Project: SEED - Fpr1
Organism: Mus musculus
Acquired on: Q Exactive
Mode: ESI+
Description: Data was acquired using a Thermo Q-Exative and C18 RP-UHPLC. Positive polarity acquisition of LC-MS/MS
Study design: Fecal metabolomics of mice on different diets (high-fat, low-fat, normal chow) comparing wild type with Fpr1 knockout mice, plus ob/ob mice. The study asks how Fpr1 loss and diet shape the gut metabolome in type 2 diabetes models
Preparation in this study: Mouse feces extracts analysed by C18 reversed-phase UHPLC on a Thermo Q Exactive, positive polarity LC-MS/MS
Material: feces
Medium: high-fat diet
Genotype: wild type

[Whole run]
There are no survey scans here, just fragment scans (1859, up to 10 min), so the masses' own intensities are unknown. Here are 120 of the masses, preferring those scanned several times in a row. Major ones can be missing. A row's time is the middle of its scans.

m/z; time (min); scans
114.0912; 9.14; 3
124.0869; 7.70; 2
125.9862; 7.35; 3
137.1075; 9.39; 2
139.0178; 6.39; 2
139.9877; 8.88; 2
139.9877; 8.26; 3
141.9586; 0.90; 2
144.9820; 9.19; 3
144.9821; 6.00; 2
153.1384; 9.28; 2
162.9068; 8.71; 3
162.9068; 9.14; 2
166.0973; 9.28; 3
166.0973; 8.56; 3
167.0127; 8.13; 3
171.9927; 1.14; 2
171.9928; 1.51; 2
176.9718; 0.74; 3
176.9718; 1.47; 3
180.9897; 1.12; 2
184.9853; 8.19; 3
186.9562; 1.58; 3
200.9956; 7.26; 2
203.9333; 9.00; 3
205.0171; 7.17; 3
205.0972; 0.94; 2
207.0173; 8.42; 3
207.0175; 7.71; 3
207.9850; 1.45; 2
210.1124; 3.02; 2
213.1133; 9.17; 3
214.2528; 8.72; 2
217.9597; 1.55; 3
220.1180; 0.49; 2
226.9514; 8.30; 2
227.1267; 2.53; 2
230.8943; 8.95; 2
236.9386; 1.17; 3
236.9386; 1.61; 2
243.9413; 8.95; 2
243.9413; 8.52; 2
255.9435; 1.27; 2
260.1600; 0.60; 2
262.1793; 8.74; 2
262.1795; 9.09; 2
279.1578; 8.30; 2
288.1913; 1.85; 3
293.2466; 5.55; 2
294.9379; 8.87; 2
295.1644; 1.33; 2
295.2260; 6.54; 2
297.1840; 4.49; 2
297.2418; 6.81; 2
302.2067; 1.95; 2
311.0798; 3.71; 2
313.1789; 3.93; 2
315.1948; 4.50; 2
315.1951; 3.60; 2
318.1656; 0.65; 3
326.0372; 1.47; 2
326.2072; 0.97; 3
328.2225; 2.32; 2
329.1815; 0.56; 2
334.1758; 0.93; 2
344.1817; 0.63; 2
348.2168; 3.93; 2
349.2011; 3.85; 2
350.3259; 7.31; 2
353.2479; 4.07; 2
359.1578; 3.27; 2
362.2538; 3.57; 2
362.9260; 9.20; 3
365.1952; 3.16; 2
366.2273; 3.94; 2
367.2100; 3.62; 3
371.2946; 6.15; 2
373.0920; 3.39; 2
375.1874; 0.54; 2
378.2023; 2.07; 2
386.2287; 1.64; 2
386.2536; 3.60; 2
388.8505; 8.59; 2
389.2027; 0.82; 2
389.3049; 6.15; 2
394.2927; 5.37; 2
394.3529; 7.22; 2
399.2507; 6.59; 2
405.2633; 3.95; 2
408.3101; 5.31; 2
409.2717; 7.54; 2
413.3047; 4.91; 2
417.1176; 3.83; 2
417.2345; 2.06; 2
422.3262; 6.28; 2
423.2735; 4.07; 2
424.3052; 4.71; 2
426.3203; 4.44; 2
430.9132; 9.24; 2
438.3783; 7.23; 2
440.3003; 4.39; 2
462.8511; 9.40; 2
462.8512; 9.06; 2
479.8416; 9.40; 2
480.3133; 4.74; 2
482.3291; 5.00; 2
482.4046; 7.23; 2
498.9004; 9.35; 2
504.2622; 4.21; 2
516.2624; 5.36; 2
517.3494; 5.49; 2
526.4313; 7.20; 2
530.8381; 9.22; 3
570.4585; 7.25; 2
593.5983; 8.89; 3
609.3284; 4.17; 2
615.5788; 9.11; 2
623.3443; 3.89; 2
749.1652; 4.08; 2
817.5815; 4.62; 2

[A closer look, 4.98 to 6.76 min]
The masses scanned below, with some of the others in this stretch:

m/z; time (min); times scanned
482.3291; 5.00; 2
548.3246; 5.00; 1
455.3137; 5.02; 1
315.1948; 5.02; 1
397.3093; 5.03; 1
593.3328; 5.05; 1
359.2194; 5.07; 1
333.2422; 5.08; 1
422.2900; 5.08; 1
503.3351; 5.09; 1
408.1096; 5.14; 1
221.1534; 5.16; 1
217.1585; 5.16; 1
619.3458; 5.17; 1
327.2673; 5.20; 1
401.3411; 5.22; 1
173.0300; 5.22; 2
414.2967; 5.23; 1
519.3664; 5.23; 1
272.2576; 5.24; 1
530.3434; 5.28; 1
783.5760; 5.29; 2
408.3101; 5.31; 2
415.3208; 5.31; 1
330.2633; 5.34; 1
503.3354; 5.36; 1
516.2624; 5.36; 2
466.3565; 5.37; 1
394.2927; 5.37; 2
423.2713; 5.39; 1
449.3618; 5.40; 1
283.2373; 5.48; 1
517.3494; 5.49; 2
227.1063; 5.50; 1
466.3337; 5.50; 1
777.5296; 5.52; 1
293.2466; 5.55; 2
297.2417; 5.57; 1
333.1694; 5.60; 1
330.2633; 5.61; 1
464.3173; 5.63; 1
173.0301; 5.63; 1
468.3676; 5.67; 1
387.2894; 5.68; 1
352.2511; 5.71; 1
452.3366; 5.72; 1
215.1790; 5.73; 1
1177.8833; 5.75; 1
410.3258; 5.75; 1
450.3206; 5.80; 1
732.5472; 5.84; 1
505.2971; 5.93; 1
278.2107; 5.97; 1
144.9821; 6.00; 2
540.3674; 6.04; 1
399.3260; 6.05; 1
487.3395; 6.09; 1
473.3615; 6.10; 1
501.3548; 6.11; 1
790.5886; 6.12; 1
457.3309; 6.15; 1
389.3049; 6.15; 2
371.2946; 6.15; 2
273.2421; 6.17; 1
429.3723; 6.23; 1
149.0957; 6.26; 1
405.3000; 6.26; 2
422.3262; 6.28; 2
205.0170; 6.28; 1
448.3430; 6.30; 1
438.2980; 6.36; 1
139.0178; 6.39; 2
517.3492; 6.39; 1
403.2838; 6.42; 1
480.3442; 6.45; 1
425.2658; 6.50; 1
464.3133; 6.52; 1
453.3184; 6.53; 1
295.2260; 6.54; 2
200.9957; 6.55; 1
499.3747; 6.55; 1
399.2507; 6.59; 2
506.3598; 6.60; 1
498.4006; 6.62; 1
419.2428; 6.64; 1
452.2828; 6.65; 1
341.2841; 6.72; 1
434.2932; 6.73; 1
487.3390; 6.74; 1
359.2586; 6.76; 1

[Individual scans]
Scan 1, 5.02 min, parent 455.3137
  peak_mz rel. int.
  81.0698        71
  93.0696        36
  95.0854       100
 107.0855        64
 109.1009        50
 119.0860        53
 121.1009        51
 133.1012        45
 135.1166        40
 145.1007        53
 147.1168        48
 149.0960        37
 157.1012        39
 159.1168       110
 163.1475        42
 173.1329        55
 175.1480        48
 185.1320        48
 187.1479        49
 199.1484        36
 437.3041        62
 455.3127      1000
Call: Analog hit: enoxolone | CC1(C(=O)O)CCC2(C)CCC3(C)C(=CC(=O)C4C5(C)CCC(O)C(C)(C)C5CCC43C)C2C1 | [M+H-H2O]+ | delta +1.9793 | +O -CH2. That gives C29H43O4+. The link is tentative.

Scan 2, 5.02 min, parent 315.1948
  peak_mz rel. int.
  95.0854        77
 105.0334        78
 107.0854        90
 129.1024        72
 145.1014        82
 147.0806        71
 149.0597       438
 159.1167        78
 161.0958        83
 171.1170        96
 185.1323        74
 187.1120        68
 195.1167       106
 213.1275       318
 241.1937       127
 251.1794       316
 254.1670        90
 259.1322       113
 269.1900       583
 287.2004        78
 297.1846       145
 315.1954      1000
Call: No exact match. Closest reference: 7-hydroxy-1,4a-dimethyl-9-oxo-7-propan-2-yl-2,3,4,4b,5,6,10,10a-octahydrophenanthrene-1-carboxylic acid, CC(C)C1(O)C=C2C(=O)CC3C(C)(C(=O)O)CCCC3(C)C2CC1 ([M+H-H2O]+ 317.2111), shifted by -2.0157 (-H2). That gives C20H27O3+. The scaffold is a hypothesis.

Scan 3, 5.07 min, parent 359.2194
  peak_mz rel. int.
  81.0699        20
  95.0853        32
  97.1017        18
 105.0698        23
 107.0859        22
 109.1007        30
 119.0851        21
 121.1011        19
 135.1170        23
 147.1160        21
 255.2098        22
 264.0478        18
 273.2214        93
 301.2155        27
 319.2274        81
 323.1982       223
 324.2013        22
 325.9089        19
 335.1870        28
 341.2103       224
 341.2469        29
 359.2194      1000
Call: Likely Prostaglandin A1, CCCCCC(O)C=CC1C=CC(=O)C1CCCCCCC(=O)O (C20H32O4, [M+Na]+). Confidence 0.76.
Ranked candidates for C20H32O4 [M+Na]+: Prostaglandin A1, CCCCCC(O)C=CC1C=CC(=O)C1CCCCCCC(=O)O 0.76 | CC(C)=CCCC(=CCCC(C)=CCCC(=CCO)CO)C(=O)O 0.04 | not listed 0.20

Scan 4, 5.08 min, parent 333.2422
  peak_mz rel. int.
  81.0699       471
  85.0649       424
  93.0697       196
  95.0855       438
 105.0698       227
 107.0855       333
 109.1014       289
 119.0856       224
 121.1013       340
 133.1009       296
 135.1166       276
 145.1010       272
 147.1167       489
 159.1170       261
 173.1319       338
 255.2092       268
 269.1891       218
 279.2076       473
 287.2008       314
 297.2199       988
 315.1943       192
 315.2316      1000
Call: Ion C21H33O3+, likely [M+H]+ of C21H32O3; structure open. Confidence 0.85. Class: Steroids and steroid derivatives.
Ranked candidates for C21H32O3 [M+H]+: Alfaxalone, CC(=O)C1CCC2C3CCC4CC(O)CCC4(C)C3C(=O)CC12C 0.48 | Epiandrosterone acetate, CC(=O)OC1CCC2(C)C(CCC3C4CCC(=O)C4(C)CCC32)C1 0.08 | CC(=O)C1CCC2C3CC(=O)C4CC(O)CCC4(C)C3CCC12C 0.06 | CC(=O)C1CCC2C3CC(=O)C4CC(C)(O)CCC4C3CCC12C 0.05 | Androstenediol 17-acetate, CC(=O)OC1CCC2C3CC=C4CC(O)CCC4(C)C3CCC12C 0.04 | not listed 0.29

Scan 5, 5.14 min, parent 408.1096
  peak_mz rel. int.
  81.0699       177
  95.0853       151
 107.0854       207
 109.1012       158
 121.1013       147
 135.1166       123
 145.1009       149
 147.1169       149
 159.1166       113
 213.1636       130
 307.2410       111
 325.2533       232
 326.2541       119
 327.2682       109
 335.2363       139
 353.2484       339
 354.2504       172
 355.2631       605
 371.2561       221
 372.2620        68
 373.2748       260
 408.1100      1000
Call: The ion is C18H19N5NaO3S+. This ion alone may not settle the call. Much of the strong signal is not assigned to this ion.

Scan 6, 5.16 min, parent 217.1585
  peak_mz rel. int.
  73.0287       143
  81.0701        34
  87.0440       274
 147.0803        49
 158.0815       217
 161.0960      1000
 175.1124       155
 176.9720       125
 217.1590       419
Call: The ion is C15H21O+. Confidence 1.00.

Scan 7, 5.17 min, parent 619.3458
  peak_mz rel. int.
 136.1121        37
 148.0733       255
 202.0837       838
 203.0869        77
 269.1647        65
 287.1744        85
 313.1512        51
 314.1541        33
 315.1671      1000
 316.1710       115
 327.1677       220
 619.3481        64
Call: Likely Stercobilinogen, CCC1C(=O)NC(Cc2[nH]c(Cc3[nH]c(CC4NC(=O)C(C)C4CC)c(C)c3CCC(=O)O)c(CCC(=O)O)c2C)C1C (C33H48N4O6, [M+Na]+). Confidence 0.76.
Ranked candidates for C33H48N4O6 [M+Na]+: Stercobilinogen, CCC1C(=O)NC(Cc2[nH]c(Cc3[nH]c(CC4NC(=O)C(C)C4CC)c(C)c3CCC(=O)O)c(CCC(=O)O)c2C)C1C 0.76 | not listed 0.24

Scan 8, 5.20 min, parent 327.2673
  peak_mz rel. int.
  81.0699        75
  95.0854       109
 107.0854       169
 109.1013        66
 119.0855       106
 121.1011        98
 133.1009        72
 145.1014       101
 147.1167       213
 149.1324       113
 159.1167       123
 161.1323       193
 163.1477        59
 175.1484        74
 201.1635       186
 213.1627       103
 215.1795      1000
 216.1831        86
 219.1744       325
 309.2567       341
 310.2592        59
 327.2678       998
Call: The ion is C23H35O+. Confidence 1.00. Class: Steroids and steroid derivatives.

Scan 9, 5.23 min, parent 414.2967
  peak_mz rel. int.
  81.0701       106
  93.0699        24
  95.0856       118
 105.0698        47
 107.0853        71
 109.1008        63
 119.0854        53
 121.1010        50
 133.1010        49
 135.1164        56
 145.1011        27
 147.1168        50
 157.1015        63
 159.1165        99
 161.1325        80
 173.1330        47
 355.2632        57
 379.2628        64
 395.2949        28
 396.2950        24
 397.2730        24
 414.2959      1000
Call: Tentatively CC(CCC(N)=O)C1CCC2C3CCC4CC(O)CCC4(C)C3CC(O)C12C or a related isomer (C24H41NO3, [M+Na]+). Confidence 0.51. Class: Steroids and steroid derivatives. This ion alone may not settle the call.

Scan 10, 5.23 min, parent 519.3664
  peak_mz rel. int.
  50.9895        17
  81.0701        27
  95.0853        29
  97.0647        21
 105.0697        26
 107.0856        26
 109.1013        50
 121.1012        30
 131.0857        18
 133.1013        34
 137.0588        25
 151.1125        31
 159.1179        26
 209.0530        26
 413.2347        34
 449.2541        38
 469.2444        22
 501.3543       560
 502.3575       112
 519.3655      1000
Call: Ion C29H52NaO6+, likely [M+Na]+ of C29H52O6; structure open. Confidence 0.95.
Ranked candidates for C29H52O6 [M+Na]+: CCC(CCC(C)C1C(O)C(O)C2C1(C)CCC1C3(C)CCC(O)CC3C(O)CC12O)C(C)CO 0.18 | not listed 0.82

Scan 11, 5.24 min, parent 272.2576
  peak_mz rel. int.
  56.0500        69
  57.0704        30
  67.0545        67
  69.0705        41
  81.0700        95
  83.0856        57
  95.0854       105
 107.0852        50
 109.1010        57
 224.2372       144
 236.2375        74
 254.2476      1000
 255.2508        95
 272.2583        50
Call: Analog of 1-(hydroxyamino)pentadecan-2-ol (CCCCCCCCCCCCCC(O)CNO); mass difference +12.0000, +C. Ion C16H34NO2+, neutral C16H33NO2. Treat the relationship as a lead only.

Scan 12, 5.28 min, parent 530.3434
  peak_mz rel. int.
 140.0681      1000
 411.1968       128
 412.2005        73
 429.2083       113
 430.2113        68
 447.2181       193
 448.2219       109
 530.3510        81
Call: Tentatively Val-CA, CC(C)C(NC(=O)CCC(C)C1CCC2C3C(O)CC4CC(O)CCC4(C)C3CC(O)C12C)C(=O)O or a related isomer (C29H49NO6, [M+Na]+). Confidence 0.63. Class: Steroids and steroid derivatives.

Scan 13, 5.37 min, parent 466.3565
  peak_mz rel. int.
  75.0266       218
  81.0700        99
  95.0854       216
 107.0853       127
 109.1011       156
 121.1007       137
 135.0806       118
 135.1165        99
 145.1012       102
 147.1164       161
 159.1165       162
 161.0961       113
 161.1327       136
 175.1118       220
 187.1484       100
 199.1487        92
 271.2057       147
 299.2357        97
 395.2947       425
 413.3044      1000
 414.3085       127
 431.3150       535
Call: Low-mass fragments fit 159.1165 C12H15+, 147.1164 C11H15+, 121.1007 C9H13+, 109.1011 C8H13+, 95.0854 C7H11+.

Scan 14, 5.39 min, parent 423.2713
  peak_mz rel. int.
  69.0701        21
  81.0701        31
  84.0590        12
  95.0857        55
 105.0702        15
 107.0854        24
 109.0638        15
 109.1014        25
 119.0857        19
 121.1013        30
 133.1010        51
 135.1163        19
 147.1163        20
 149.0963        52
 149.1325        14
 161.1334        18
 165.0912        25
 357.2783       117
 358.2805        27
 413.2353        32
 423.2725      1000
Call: Low-mass fragments fit 149.0963 C10H13O+, 133.1010 C10H13+, 121.1013 C9H13+, 95.0857 C7H11+, 81.0701 C6H9+.

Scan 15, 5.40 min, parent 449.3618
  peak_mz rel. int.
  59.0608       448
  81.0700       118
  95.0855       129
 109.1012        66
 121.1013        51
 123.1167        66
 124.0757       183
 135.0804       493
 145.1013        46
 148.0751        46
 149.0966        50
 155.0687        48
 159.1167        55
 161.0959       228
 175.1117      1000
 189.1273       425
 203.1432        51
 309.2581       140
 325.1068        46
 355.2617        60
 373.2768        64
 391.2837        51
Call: Ion formula probably C28H49O4+. Confidence 0.90.

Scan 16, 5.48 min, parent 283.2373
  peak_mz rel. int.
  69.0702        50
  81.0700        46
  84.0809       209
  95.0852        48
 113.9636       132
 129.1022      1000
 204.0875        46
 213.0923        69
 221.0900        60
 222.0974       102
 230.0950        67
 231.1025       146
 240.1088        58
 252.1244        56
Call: The ion is C16H31N2O2+. Confidence 0.90. Class: Carboxylic acids and derivatives.
Ranked candidates for C16H32N2O3 [M+H-H2O]+: Lys-C10:0, CCCCCCCCCC(=O)NC(CCCCN)C(=O)O 0.20 | C10:0 N-Acyl Lysine, CCCCCCCCCC(=O)NCCCCC(N)C(=O)O 0.08 | not listed 0.72

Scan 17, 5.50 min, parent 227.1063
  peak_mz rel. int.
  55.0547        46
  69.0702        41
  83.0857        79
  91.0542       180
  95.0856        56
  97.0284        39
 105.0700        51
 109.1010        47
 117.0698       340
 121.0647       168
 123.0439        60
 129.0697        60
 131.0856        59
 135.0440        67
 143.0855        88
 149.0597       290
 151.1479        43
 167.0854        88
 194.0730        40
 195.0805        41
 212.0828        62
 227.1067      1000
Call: The ion is C15H15O2+. Confidence 1.00.

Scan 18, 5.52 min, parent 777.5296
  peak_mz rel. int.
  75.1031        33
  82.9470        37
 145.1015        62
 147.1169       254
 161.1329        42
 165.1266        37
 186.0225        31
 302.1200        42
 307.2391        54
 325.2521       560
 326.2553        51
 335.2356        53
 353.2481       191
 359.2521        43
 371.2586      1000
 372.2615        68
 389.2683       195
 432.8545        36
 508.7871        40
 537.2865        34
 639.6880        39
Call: Ion formula probably C48H73O8+. Confidence 0.90.

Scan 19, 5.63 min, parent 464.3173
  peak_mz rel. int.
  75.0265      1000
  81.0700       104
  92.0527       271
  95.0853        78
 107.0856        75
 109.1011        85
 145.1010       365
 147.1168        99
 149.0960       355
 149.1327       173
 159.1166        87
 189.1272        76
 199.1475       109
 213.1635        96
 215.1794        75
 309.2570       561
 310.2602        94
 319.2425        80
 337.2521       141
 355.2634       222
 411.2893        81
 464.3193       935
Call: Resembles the [M+H]+ spectrum of a known compound (CSCCNC1CCC2(C)C(C1)CC(O)C1C2CC(O)C2(C)C(C(C)CCC(=O)O)CCC12, m/z 482.3299); the precursor differs by -H2O. That gives C27H46NO3S+. The scaffold is a hypothesis.

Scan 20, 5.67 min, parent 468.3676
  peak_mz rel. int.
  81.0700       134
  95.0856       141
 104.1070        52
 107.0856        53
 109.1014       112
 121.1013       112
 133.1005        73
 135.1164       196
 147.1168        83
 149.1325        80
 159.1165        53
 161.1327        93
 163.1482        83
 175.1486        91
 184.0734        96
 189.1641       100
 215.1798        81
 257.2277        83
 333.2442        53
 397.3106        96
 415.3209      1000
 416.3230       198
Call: The ion is C27H50NO5+. Confidence 1.00. Class: Steroids and steroid derivatives.

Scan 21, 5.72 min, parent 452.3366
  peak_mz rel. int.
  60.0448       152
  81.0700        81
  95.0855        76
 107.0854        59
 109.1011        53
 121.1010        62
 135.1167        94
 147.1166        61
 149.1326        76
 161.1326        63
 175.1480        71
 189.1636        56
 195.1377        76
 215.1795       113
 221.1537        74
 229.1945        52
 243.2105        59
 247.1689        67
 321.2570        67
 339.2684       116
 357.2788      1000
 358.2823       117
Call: The ion is C26H46NO5+. Confidence 0.99. Class: Steroids and steroid derivatives.

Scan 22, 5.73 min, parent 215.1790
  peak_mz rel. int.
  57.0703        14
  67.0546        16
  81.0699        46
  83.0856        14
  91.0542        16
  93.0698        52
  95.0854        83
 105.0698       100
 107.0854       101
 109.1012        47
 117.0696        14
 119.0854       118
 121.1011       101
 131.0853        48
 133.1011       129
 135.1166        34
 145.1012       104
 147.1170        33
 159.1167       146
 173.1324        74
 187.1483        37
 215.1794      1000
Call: The ion is C16H23+. Confidence 1.00.

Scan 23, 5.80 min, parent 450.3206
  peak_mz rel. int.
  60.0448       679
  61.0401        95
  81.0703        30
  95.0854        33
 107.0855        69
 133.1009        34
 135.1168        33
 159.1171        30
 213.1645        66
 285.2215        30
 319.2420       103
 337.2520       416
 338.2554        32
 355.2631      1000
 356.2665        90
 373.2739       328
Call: Ion formula probably C26H44NO5+. Confidence 0.78. Class: Steroids and steroid derivatives.

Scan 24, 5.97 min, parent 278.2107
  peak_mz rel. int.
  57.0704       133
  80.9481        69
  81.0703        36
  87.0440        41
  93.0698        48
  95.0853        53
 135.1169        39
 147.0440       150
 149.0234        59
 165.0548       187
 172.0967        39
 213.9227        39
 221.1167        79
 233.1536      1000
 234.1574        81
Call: Ion formula probably C17H28NO2+. Confidence 0.88.

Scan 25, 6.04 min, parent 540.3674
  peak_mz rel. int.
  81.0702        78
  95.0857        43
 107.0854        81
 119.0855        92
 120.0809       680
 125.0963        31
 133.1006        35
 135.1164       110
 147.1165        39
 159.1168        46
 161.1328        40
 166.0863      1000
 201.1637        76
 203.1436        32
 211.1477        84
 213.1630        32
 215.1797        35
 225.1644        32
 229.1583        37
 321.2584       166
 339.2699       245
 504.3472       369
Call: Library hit: Phe-DCA; C33H49NO5; [M+H]+; CC(CCC(=O)NC(Cc1ccccc1)C(=O)O)C1CCC2C3CCC4CC(O)CCC4(C)C3CC(O)C12C. Ambiguous: Phenylalanine conjugated chenodeoxycholic acid (CC(CCC(=O)NC(Cc1ccccc1)C(=O)O)C1CCC2C3C(O)CC4CC(O)CCC4(C)C3CCC12C) fits too.

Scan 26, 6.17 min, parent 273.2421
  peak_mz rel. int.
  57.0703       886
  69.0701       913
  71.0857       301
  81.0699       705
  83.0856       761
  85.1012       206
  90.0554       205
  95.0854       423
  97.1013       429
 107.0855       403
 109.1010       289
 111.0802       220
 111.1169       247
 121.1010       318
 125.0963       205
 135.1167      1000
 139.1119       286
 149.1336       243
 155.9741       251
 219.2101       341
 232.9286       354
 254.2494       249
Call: Ion C16H33O3+, likely [M+H]+ of C16H32O3; structure open. Confidence 0.94. Class: Fatty Acyls.

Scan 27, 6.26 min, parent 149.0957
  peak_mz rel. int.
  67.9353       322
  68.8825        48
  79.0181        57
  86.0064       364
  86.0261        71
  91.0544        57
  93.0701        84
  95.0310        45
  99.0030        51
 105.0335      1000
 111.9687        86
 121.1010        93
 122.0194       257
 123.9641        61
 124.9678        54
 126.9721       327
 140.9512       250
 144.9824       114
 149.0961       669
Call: Ion formula probably C10H13O+. Possibly formed in the source.

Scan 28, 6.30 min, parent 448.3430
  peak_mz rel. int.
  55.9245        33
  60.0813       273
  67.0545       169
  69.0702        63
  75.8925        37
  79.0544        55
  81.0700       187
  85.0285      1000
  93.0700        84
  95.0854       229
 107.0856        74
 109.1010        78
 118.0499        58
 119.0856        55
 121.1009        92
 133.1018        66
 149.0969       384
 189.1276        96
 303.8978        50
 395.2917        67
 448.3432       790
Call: The ion is C27H46NO4+. Confidence 1.00. Class: Fatty Acyls.

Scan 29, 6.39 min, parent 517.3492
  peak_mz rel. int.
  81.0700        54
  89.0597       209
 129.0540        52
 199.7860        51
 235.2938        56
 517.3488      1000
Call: Low-mass fragments fit 89.0597 C4H9O2+, 81.0700 C6H9+. Often a marker: 89.0597 (polyethylene glycol unit); isomers are possible.

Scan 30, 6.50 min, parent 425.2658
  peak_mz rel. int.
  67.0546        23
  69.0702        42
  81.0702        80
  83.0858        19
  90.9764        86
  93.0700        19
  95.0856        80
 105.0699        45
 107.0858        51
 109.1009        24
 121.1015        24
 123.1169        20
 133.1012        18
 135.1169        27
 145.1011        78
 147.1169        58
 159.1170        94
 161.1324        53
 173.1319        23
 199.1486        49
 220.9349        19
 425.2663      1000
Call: Ion C25H38NaO4+, likely [M+Na]+ of C25H38O4; structure open. Confidence 0.91.
Ranked candidates for C25H38O4 [M+Na]+: Testosterone acetate butyrate, CCCC(=O)OC1CCC2C3CCC4=CC(OC(C)=O)CCC4(C)C3CCC12C 0.32 | Androstenediol dipropionate, CCC(=O)OC1CCC2(C)C(=CCC3C2CCC2(C)C(OC(=O)CC)CCC32)C1 0.13 | COC(=O)C(C)C1CCC2C3CC=C4CC(OC(C)=O)CCC4(C)C3CCC12C 0.03 | not listed 0.52

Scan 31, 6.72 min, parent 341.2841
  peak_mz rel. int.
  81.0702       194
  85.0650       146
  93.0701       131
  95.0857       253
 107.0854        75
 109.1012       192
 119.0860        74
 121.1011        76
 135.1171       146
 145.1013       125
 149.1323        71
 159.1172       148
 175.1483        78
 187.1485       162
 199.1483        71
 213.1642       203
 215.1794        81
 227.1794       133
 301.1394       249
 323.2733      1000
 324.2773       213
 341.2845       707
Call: The ion is C24H37O+. Confidence 1.00. Class: Steroids and steroid derivatives.

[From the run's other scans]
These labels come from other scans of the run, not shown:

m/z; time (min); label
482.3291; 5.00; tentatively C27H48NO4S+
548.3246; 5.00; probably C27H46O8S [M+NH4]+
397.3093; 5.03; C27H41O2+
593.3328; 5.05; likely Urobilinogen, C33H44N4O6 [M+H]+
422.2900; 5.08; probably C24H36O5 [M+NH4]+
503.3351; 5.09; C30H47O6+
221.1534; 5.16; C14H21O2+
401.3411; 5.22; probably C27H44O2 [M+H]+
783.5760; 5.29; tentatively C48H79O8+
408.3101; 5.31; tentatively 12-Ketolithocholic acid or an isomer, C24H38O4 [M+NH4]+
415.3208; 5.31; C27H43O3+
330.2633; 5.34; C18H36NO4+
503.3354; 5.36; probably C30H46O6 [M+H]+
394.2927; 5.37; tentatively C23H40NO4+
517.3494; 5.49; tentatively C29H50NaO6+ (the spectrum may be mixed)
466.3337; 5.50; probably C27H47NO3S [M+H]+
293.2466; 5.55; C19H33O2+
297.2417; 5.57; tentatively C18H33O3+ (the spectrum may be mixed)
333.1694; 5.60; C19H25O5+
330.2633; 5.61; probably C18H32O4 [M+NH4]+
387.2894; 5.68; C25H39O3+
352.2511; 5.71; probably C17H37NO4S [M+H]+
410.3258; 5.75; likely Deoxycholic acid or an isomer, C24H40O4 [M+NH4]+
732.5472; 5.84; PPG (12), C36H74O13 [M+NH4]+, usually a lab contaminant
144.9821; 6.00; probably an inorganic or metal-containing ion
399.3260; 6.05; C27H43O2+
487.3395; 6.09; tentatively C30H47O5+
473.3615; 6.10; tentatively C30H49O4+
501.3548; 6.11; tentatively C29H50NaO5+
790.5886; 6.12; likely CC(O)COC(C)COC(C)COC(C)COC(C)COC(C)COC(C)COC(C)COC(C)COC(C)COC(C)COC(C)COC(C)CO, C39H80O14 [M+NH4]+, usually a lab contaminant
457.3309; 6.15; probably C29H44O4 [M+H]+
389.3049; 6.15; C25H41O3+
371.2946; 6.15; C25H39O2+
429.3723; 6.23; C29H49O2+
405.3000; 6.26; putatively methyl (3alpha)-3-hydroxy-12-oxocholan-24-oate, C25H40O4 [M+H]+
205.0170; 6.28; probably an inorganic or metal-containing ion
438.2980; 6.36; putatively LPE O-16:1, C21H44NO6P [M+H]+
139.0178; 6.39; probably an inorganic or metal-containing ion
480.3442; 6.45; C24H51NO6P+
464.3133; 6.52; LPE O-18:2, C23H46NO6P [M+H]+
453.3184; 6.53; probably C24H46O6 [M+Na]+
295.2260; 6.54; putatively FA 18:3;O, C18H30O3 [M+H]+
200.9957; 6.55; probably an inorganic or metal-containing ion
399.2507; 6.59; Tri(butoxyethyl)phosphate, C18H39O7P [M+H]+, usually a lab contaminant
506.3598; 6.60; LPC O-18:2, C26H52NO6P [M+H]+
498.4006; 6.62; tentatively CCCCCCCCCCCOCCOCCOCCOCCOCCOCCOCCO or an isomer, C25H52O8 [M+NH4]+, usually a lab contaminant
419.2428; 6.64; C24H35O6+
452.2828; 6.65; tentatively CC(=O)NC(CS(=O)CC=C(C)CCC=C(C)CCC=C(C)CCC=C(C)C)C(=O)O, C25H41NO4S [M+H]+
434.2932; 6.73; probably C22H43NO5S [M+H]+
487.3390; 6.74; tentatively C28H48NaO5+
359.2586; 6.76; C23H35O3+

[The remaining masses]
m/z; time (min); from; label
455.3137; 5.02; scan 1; C29H43O4+
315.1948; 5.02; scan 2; C20H27O3+
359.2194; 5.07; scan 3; likely Prostaglandin A1, C20H32O4 [M+Na]+
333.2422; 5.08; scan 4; probably C21H32O3 [M+H]+
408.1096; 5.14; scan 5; probably C18H19N5NaO3S+ (the spectrum may be mixed)
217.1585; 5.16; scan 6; C15H21O+
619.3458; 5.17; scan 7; likely Stercobilinogen, C33H48N4O6 [M+Na]+
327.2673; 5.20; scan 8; C23H35O+
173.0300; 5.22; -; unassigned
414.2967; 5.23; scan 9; tentatively CC(CCC(N)=O)C1CCC2C3CCC4CC(O)CCC4(C)C3CC(O)C12C or an isomer, C24H41NO3 [M+Na]+
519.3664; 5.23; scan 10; probably C29H52O6 [M+Na]+
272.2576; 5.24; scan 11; C16H34NO2+
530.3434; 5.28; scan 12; tentatively Val-CA or an isomer, C29H49NO6 [M+Na]+
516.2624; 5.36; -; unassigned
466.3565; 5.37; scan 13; unassigned
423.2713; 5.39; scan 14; unassigned
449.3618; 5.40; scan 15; tentatively C28H49O4+
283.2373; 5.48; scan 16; C16H31N2O2+
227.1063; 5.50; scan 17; C15H15O2+
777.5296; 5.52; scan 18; tentatively C48H73O8+
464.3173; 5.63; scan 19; C27H46NO3S+
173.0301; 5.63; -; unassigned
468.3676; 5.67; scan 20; C27H50NO5+
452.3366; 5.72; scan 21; C26H46NO5+
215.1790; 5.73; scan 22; C16H23+
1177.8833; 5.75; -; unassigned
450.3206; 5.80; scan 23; tentatively C26H44NO5+
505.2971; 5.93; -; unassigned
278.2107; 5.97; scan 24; tentatively C17H28NO2+
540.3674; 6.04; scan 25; putatively Phe-DCA or an isomer, C33H49NO5 [M+H]+
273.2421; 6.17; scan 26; probably C16H32O3 [M+H]+
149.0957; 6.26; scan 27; tentatively C10H13O+
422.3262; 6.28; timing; probably [M+NH4]+ of the molecule that gives 405.3000 (C25H40O4)
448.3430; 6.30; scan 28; C27H46NO4+
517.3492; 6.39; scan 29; unassigned
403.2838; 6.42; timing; probably [M+H]+ of the molecule that gives 425.2658 (C25H38O4)
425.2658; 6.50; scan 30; probably C25H38O4 [M+Na]+
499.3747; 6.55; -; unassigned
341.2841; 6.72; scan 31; C24H37O+

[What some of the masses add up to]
- At 6.26 min, 2 masses probably come from one molecule, putatively methyl (3alpha)-3-hydroxy-12-oxocholan-24-oate (C25H40O4): 405.3000 [M+H]+ and 422.3262 [M+NH4]+.
- At 6.50 min, 2 masses probably come from one molecule, C25H38O4: 425.2658 [M+Na]+ and 403.2838 [M+H]+.